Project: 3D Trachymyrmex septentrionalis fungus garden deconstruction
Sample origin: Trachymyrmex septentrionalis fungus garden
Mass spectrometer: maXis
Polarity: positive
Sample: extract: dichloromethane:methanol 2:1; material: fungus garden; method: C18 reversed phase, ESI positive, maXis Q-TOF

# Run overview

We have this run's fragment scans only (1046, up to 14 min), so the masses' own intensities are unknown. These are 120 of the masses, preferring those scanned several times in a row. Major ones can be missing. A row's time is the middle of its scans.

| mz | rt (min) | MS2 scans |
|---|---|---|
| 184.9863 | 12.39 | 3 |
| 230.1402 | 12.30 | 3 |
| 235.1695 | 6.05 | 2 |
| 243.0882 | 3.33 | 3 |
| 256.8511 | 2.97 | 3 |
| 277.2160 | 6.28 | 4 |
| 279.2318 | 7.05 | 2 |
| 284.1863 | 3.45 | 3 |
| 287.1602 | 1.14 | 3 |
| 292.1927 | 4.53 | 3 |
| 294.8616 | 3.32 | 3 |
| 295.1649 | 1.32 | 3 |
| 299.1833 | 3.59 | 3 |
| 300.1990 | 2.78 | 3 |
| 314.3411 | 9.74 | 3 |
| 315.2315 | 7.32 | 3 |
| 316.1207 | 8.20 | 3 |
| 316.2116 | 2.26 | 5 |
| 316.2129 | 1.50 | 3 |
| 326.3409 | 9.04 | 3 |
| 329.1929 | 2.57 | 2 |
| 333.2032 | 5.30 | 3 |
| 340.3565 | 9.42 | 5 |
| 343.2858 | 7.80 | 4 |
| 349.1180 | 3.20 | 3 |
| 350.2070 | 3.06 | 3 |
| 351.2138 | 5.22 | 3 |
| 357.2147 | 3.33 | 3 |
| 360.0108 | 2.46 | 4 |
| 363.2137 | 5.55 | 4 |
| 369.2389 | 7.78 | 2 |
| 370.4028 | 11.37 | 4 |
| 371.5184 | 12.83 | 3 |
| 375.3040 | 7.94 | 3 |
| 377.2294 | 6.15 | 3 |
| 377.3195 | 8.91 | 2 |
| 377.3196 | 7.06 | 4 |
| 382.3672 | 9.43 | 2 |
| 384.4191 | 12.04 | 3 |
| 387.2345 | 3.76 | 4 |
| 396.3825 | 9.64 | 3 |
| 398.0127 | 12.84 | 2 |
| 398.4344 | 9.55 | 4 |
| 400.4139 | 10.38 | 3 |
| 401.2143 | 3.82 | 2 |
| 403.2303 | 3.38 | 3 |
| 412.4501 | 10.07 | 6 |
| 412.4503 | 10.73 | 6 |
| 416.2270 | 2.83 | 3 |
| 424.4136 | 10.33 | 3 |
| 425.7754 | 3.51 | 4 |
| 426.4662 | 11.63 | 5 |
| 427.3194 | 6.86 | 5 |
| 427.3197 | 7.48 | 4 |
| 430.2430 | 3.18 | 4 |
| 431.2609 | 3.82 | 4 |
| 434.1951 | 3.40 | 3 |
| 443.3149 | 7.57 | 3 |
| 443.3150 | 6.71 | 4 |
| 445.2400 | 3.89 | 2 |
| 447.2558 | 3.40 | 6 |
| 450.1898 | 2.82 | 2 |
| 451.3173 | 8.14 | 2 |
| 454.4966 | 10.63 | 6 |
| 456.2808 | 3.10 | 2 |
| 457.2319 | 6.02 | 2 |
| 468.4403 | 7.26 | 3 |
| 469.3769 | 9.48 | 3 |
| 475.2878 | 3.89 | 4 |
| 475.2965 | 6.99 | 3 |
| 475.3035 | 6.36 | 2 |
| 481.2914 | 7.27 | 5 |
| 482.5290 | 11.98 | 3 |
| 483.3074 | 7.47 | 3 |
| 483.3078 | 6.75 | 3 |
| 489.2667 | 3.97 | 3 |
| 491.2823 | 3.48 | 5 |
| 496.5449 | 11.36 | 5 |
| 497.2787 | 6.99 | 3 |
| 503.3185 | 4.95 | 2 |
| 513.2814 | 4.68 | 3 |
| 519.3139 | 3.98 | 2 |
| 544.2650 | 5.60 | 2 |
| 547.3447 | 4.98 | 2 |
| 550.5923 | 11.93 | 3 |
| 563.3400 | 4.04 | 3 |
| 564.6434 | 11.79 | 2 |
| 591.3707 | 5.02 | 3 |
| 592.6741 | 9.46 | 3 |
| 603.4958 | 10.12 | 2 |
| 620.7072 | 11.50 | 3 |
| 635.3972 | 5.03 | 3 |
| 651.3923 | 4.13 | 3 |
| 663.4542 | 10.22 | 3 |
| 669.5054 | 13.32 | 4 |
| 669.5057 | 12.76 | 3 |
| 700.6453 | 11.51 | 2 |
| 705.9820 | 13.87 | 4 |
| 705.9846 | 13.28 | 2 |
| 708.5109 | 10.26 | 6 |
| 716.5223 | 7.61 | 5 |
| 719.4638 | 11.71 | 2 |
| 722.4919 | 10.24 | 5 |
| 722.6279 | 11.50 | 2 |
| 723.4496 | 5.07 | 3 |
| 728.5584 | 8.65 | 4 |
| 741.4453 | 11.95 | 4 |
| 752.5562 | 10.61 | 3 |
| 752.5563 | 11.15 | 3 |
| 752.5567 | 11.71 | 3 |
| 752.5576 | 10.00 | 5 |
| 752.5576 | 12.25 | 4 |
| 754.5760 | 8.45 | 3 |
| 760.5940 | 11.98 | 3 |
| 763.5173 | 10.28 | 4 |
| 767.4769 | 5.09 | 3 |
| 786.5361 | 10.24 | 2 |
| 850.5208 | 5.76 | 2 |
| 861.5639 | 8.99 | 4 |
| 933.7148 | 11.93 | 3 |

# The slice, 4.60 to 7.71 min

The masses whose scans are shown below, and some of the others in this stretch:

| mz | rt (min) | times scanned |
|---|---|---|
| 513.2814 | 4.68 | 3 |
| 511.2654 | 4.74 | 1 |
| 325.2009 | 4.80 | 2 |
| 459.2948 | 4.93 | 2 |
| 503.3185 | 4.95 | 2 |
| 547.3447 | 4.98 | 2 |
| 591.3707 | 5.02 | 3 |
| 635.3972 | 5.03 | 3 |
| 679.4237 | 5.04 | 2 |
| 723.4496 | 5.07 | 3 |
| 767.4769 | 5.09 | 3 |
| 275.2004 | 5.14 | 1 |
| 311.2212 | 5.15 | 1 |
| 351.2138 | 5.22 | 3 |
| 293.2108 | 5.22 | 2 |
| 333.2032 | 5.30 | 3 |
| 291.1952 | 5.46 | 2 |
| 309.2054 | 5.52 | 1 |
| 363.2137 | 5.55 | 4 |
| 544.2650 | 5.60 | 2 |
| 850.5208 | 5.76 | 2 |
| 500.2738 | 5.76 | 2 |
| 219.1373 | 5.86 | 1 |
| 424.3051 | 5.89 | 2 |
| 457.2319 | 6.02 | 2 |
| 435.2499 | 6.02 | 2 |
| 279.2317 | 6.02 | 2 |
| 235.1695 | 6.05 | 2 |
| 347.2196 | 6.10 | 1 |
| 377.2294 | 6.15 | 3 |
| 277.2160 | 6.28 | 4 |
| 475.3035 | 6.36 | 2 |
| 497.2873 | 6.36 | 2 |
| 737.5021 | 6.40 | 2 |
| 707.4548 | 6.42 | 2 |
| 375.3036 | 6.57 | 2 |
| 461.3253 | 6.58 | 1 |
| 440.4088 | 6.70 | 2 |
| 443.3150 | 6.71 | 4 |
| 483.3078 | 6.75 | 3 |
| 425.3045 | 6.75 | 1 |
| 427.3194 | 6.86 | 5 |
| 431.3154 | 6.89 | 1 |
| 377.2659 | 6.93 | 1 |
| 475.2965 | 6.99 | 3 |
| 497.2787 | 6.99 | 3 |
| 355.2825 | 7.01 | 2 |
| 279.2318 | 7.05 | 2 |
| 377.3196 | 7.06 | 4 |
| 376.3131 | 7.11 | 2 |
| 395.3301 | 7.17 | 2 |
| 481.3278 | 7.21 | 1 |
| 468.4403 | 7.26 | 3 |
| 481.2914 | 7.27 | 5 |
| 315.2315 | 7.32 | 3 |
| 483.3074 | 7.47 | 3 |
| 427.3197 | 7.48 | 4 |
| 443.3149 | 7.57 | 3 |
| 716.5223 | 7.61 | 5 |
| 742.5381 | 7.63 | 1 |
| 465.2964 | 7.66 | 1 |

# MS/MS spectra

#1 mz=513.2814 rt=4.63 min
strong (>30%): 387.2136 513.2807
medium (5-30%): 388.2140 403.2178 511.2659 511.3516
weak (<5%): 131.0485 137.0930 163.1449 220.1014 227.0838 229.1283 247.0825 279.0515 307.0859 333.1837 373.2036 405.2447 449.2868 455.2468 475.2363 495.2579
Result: Ion formula probably C28H42NaO7+. This scan alone may not settle the call. (p = 0.78).
Peaks:
  247.0825 = C10H15O7+
  279.0515 = C13H11O7+
  333.1837 = C21H26NaO2+
  373.2036 = C22H29O5+
  387.2136 = C21H32NaO5+
  405.2447 = C27H33O3+
  513.2807 = precursor

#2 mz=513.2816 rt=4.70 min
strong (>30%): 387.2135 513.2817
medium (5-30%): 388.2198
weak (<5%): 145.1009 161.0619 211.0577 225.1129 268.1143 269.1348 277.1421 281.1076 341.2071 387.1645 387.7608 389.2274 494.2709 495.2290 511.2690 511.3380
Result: Ion formula probably C28H42NaO7+. This scan alone may not settle the call. (p = 0.81).
Peaks:
  277.1421 = C14H22NaO4+
  387.2135 = C21H32NaO5+
  513.2817 = precursor

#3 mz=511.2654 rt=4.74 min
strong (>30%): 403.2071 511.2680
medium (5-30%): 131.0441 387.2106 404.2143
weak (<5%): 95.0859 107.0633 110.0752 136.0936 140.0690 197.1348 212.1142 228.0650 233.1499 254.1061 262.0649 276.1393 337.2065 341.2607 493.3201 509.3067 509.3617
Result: Small ions: 95.0859 C7H11+. Formula: undetermined. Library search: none.

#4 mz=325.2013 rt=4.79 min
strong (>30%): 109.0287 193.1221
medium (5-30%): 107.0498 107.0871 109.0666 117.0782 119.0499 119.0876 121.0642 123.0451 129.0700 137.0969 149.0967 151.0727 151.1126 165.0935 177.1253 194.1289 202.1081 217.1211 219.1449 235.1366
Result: Likely formula C18H28O5 ([M+H]+, ion C18H29O5+). (p = 0.84).
Structure candidates for C18H28O5 [M+H]+, most likely first:
  CC(C)(C)c1ccc2c(c1)OCCOCCOCCOCCO2 0.38
  CCCCc1ccc2c(c1)OCCOCCOCCOCCO2 0.06
  none of these 0.56
Peaks:
  107.0498 = C7H7O+
  109.0287 = C6H5O2+
  119.0499 = C8H7O+
  121.0642 = C8H9O+
  123.0451 = C7H7O2+
  129.0700 = C10H9+
  137.0969 = C9H13O+
  149.0967 = C10H13O+
  151.1126 = C10H15O+
  193.1221 = C12H17O2+

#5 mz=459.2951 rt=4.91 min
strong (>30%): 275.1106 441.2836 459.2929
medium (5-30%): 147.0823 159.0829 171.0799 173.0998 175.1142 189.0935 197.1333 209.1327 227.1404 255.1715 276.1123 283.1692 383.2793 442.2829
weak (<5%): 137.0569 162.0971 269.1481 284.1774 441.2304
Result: Likely formula C22H44O8 ([M+Na]+, ion C22H44NaO8+). This scan alone may not settle the call. (p = 0.75).
Peaks:
  137.0569 = C6H10NaO2+
  171.0799 = C12H11O+
  197.1333 = C15H17+
  209.1327 = C16H17+
  275.1106 = C10H20NaO7+
  441.2836 = C22H42NaO7+ loss of H2O
  459.2929 = precursor

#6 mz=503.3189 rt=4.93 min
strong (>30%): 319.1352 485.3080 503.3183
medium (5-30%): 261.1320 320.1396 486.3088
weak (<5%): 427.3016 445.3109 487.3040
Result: Formula: undetermined. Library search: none.

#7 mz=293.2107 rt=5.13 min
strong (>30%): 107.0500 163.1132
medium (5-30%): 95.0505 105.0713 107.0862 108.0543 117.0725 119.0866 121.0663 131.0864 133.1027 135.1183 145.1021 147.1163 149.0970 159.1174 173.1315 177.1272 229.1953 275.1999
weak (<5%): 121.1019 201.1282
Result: Likely formula C18H28O3 ([M+H]+, ion C18H29O3+). (p = 0.79).
Peaks:
  95.0505 = C6H7O+
  105.0713 = C8H9+
  107.0500 = C7H7O+
  107.0862 = C8H11+
  119.0866 = C9H11+
  121.0663 = C8H9O+
  121.1019 = C9H13+
  131.0864 = C10H11+
  133.1027 = C10H13+
  135.1183 = C10H15+
  145.1021 = C11H13+
  147.1163 = C11H15+
  149.0970 = C10H13O+
  159.1174 = C12H15+
  163.1132 = C11H15O+
  177.1272 = C12H17O+
  229.1953 = C17H25+ loss of CH2O2 + H2O
  275.1999 = C18H27O2+ loss of H2O

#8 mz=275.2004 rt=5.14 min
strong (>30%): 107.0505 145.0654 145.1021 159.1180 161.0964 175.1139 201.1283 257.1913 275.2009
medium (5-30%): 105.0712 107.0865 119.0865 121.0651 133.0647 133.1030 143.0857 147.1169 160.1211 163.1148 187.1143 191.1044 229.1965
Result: Comes out with scan 7, and the two masses fit one molecule, C18H28O3, as [M+H]+ there and [M+H-H2O]+ here. That would make the ion C18H27O2+.
Peaks:
  105.0712 = C8H9+
  107.0505 = C7H7O+
  107.0865 = C8H11+
  119.0865 = C9H11+
  121.0651 = C8H9O+
  133.0647 = C9H9O+
  143.0857 = C11H11+
  145.0654 = C10H9O+
  145.1021 = C11H13+
  147.1169 = C11H15+
  159.1180 = C12H15+
  161.0964 = C11H13O+
  201.1283 = C14H17O+ loss of C4H10O
  229.1965 = C17H25+ loss of CH2O2
  257.1913 = C18H25O+ loss of H2O
  275.2009 = precursor

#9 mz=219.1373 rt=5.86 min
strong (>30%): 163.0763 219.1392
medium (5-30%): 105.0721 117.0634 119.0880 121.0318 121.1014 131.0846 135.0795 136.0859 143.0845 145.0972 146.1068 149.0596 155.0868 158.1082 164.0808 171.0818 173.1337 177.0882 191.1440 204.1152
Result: The ion is C14H19O2+. (p = 0.94).
Peaks:
  121.1014 = C9H13+ loss of C5H6O2
  149.0596 = C9H9O2+ loss of C5H10
  155.0868 = C12H11+
  163.0763 = C10H11O2+ loss of C4H8
  171.0818 = C12H11O+
  173.1337 = C13H17+ loss of CH2O2
  191.1440 = C13H19O+ loss of CO
  204.1152 = C13H16O2+•

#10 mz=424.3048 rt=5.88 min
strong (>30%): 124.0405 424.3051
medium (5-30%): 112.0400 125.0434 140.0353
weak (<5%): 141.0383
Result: The ion is C24H42NO5+. (p = 0.91).
Peaks:
  112.0400 = C5H6NO2+
  124.0405 = C6H6NO2+
  140.0353 = C6H6NO3+
  424.3051 = precursor

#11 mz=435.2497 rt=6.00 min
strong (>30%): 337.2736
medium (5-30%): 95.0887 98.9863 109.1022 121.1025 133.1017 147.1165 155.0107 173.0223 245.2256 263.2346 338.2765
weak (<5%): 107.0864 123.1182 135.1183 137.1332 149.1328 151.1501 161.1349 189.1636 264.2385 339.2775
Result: A weak lead: LPA 18:2, C21H39O7P, [M+H]+. (p = 0.58).
Peaks:
  107.0864 = C8H11+
  109.1022 = C8H13+
  121.1025 = C9H13+
  133.1017 = C10H13+
  135.1183 = C10H15+
  147.1165 = C11H15+
  155.0107 = C3H8O5P+
  173.0223 = C3H10O6P+
  245.2256 = C18H29+
  337.2736 = C21H37O3+ loss of H3PO4

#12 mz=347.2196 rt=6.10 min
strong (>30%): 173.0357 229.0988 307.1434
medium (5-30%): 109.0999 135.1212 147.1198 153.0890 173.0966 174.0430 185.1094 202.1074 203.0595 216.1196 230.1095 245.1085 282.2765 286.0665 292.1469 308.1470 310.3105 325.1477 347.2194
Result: Ion formula probably C19H32NaO4+. Another ion of the same compound would help confirm this. Much of the strong signal is not assigned to this ion.

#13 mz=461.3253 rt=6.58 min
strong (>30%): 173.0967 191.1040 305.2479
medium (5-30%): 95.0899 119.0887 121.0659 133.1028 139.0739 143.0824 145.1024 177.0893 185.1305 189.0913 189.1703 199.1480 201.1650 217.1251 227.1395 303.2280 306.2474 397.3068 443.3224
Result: Ion formula probably C28H45O5+. Another ion of the same compound would help confirm this. (p = 0.76).
Peaks:
  121.0659 = C8H9O+
  145.1024 = C11H13+
  173.0967 = C12H13O+
  189.0913 = C12H13O2+
  199.1480 = C15H19+
  201.1650 = C15H21+
  305.2479 = C20H33O2+

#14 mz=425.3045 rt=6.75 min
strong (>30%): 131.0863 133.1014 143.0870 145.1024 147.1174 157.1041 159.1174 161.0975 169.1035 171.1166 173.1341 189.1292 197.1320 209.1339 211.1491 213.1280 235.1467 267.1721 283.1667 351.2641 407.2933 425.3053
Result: The ion is C28H41O3+. (p = 0.99).
Peaks:
  131.0863 = C10H11+
  133.1014 = C10H13+
  143.0870 = C11H11+
  145.1024 = C11H13+
  147.1174 = C11H15+
  159.1174 = C12H15+
  161.0975 = C11H13O+
  171.1166 = C13H15+
  173.1341 = C13H17+
  189.1292 = C13H17O+
  197.1320 = C15H17+
  209.1339 = C16H17+
  211.1491 = C16H19+
  213.1280 = C15H17O+
  407.2933 = C28H39O2+ loss of H2O
  425.3053 = precursor

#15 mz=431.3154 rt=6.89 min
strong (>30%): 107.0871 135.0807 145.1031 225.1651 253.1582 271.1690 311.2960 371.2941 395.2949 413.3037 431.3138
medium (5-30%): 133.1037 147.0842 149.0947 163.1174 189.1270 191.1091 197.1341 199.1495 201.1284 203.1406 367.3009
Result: The ion is C27H43O4+. (p = 0.99).
Peaks:
  135.0807 = C9H11O+
  189.1270 = C13H17O+
  197.1341 = C15H17+
  199.1495 = C15H19+
  201.1284 = C14H17O+
  225.1651 = C17H21+
  271.1690 = C18H23O2+
  311.2960 = C20H39O2+
  367.3009 = C26H39O+ loss of CH2O2 + H2O
  371.2941 = C25H39O2+ loss of C2H4O2
  395.2949 = C27H39O2+ loss of 2 H2O
  413.3037 = C27H41O3+ loss of H2O
  431.3138 = precursor

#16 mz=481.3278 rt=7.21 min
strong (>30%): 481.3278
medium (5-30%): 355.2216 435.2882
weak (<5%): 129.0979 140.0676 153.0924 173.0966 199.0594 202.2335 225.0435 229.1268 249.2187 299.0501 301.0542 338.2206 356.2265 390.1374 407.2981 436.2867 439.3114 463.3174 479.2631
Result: Precursor loses H2O to 463.3174, C2H6O to 435.2882. Small ions: 153.0924 C9H13O2+. Formula: undetermined. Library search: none.

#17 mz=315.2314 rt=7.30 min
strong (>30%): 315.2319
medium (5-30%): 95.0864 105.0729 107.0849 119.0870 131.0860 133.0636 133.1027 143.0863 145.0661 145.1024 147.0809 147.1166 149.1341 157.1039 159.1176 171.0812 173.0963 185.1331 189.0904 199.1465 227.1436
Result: The ion is C21H31O2+. (p = 1.00).
Peaks:
  95.0864 = C7H11+
  107.0849 = C8H11+
  119.0870 = C9H11+
  131.0860 = C10H11+
  133.1027 = C10H13+
  143.0863 = C11H11+
  145.0661 = C10H9O+
  145.1024 = C11H13+
  147.0809 = C10H11O+
  147.1166 = C11H15+
  149.1341 = C11H17+
  159.1176 = C12H15+
  171.0812 = C12H11O+
  173.0963 = C12H13O+
  185.1331 = C14H17+
  189.0904 = C12H13O2+
  227.1436 = C16H19O+ loss of C5H12O
  315.2319 = precursor

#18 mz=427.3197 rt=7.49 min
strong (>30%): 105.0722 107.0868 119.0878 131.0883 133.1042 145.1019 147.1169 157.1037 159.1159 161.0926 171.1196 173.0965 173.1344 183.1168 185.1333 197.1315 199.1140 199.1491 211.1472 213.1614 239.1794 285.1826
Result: Ion formula probably C28H43O3+. This scan alone may not settle the call.

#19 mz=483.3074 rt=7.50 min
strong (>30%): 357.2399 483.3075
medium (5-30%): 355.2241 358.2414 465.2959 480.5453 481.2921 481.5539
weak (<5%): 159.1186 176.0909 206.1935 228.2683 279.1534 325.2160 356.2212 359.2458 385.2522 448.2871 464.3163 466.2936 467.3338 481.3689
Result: Ion formula probably C28H44NaO5+. This scan alone may not settle the call.

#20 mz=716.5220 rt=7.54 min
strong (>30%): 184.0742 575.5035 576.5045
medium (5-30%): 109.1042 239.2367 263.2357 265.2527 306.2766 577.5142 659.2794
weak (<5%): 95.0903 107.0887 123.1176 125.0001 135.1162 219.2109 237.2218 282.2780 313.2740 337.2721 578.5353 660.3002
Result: The ion is C39H75NO8P+. (p = 1.00). Class: Glycerophospholipids.
Peaks:
  123.1176 = C9H15+
  184.0742 = C5H15NO4P+
  237.2218 = C16H29O+
  239.2367 = C16H31O+
  265.2527 = C18H33O+
  575.5035 = C37H67O4+

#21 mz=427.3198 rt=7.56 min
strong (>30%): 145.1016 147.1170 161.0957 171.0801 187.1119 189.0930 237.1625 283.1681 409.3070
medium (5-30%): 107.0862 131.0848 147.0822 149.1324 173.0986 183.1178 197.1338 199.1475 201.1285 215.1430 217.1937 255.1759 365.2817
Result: Ion formula probably C28H43O3+. (p = 0.83).
Peaks:
  107.0862 = C8H11+
  145.1016 = C11H13+
  147.1170 = C11H15+
  149.1324 = C11H17+
  161.0957 = C11H13O+
  171.0801 = C12H11O+
  183.1178 = C14H15+
  187.1119 = C13H15O+
  189.0930 = C12H13O2+
  197.1338 = C15H17+
  199.1475 = C15H19+
  201.1285 = C14H17O+
  215.1430 = C15H19O+
  255.1759 = C18H23O+

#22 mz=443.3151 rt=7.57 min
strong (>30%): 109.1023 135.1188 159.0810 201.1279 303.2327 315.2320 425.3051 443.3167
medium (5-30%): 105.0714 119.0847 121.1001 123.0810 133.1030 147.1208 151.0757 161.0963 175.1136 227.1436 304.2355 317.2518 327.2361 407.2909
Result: Ion formula probably C28H43O4+. (p = 0.85).
Peaks:
  109.1023 = C8H13+
  123.0810 = C8H11O+
  151.0757 = C9H11O2+
  159.0810 = C11H11O+
  161.0963 = C11H13O+
  201.1279 = C14H17O+
  227.1436 = C16H19O+
  303.2327 = C20H31O2+
  315.2320 = C21H31O2+
  425.3051 = C28H41O3+ loss of H2O
  443.3167 = precursor

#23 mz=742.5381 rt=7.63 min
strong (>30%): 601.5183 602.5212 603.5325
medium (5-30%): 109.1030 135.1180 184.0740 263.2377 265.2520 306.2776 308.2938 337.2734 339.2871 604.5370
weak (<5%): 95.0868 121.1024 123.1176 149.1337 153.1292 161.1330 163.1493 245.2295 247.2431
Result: The ion is C41H77NO8P+. (p = 0.99). Class: Glycerophospholipids.
Peaks:
  95.0868 = C7H11+
  123.1176 = C9H15+
  135.1180 = C10H15+
  184.0740 = C5H15NO4P+
  263.2377 = C18H31O+
  265.2520 = C18H33O+
  308.2938 = C20H38NO+
  337.2734 = C21H37O3+
  601.5183 = C39H69O4+

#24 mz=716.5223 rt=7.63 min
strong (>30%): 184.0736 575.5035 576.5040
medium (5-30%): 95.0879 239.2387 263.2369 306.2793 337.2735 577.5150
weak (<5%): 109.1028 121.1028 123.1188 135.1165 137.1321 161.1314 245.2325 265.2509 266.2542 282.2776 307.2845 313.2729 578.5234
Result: The ion is C39H75NO8P+. (p = 1.00).
Peaks:
  135.1165 = C10H15+
  184.0736 = C5H15NO4P+
  239.2387 = C16H31O+
  263.2369 = C18H31O+
  306.2793 = C20H36NO+
  313.2729 = C19H37O3+
  337.2735 = C21H37O3+
  575.5035 = C37H67O4+

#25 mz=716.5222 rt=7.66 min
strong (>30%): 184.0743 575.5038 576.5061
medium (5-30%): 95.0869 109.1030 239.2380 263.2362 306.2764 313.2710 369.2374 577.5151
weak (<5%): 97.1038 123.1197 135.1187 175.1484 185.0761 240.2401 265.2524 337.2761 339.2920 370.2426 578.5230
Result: The ion is C39H75NO8P+. (p = 1.00).
Peaks:
  95.0869 = C7H11+
  184.0743 = C5H15NO4P+
  239.2380 = C16H31O+
  263.2362 = C18H31O+
  575.5038 = C37H67O4+

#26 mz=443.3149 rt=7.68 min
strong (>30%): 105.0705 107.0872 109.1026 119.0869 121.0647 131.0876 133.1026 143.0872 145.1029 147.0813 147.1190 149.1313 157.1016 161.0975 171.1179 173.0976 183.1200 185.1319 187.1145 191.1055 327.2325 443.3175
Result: The ion is C28H43O4+. This scan alone may not settle the call. (p = 0.98).
Peaks:
  105.0705 = C8H9+
  109.1026 = C8H13+
  119.0869 = C9H11+
  121.0647 = C8H9O+
  133.1026 = C10H13+
  147.0813 = C10H11O+
  157.1016 = C12H13+
  161.0975 = C11H13O+
  171.1179 = C13H15+
  173.0976 = C12H13O+
  185.1319 = C14H17+
  327.2325 = C22H31O2+
  443.3175 = precursor

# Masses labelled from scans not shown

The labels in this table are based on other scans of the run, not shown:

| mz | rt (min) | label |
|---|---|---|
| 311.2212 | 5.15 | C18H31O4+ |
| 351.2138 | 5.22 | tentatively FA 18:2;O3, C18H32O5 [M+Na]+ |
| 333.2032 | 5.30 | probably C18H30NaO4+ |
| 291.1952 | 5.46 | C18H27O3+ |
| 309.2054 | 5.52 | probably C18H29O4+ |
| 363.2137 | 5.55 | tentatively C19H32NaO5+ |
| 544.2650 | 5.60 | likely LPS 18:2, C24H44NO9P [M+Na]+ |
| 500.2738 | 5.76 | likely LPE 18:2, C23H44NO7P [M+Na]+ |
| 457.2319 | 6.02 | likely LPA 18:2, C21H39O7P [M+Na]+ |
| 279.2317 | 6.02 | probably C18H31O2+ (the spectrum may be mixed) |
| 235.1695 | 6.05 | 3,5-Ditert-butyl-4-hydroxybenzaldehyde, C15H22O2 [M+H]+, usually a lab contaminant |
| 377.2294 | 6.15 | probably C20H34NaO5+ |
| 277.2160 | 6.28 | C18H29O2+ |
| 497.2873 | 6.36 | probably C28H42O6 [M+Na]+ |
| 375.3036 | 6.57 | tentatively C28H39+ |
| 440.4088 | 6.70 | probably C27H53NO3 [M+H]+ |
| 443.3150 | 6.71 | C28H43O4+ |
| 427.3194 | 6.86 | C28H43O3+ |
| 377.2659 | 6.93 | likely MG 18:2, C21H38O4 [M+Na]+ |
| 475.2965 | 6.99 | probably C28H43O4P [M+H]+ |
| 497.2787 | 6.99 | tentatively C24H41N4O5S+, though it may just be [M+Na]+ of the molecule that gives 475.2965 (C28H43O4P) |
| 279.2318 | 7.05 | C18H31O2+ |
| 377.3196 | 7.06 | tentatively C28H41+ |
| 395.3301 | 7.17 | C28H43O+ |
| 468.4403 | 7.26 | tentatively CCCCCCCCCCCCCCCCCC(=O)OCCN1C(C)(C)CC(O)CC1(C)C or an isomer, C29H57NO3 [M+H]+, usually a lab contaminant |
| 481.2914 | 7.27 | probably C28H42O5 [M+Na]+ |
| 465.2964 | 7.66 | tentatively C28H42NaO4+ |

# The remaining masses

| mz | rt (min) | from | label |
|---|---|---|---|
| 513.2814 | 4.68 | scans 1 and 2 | tentatively C28H42NaO7+ |
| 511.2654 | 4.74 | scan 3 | unknown |
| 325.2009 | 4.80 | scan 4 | probably C18H28O5 [M+H]+ |
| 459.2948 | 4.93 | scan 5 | probably C22H44O8 [M+Na]+, in a PEG-type series, so probably a contaminant |
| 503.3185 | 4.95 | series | likely a PEG-type polymer or detergent, one of a series with steps of C2H4O |
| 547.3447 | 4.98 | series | likely a PEG-type polymer or detergent, one of a series with steps of C2H4O |
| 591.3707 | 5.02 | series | likely a PEG-type polymer or detergent, one of a series with steps of C2H4O |
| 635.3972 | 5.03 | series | likely a PEG-type polymer or detergent, one of a series with steps of C2H4O |
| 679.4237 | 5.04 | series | likely a PEG-type polymer or detergent, one of a series with steps of C2H4O |
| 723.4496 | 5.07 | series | likely a PEG-type polymer or detergent, one of a series with steps of C2H4O |
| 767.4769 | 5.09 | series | likely a PEG-type polymer or detergent, one of a series with steps of C2H4O |
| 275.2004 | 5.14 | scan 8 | C18H27O2+ |
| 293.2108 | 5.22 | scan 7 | probably C18H28O3 [M+H]+ |
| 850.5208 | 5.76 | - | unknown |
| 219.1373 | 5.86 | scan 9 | C14H19O2+ |
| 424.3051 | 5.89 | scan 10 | C24H42NO5+ |
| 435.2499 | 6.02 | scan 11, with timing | probably [M+H]+ of the molecule that gives 457.2319 (likely LPA 18:2) |
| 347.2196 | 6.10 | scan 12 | tentatively C19H32NaO4+ (the spectrum may be mixed) |
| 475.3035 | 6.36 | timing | probably [M+H]+ of the molecule that gives 497.2873 (C28H42O6) |
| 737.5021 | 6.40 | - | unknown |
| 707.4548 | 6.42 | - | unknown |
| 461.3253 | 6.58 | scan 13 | tentatively C28H45O5+ |
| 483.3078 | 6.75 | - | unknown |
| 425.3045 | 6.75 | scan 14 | C28H41O3+ |
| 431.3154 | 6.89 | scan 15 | C27H43O4+ |
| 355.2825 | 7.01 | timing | probably [M+H]+ of the molecule that gives 377.2659 (likely MG 18:2) |
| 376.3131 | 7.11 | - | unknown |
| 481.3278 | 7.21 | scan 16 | unknown |
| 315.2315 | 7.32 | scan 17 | C21H31O2+ |
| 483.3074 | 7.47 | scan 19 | tentatively C28H44NaO5+ |
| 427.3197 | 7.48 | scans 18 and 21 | tentatively C28H43O3+ |
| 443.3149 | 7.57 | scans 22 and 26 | tentatively C28H43O4+ |
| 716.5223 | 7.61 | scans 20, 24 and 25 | C39H75NO8P+ |
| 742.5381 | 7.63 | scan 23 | C41H77NO8P+ |

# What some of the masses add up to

- At 6.02 min, 2 masses probably come from one molecule, likely LPA 18:2 (C21H39O7P): 457.2319 [M+Na]+ and 435.2499 [M+H]+.
- At 6.36 min, 2 masses probably come from one molecule, C28H42O6: 497.2873 [M+Na]+ and 475.3035 [M+H]+.
- At 6.93 min, 2 masses probably come from one molecule, likely MG 18:2 (C21H38O4): 377.2659 [M+Na]+ and 355.2825 [M+H]+.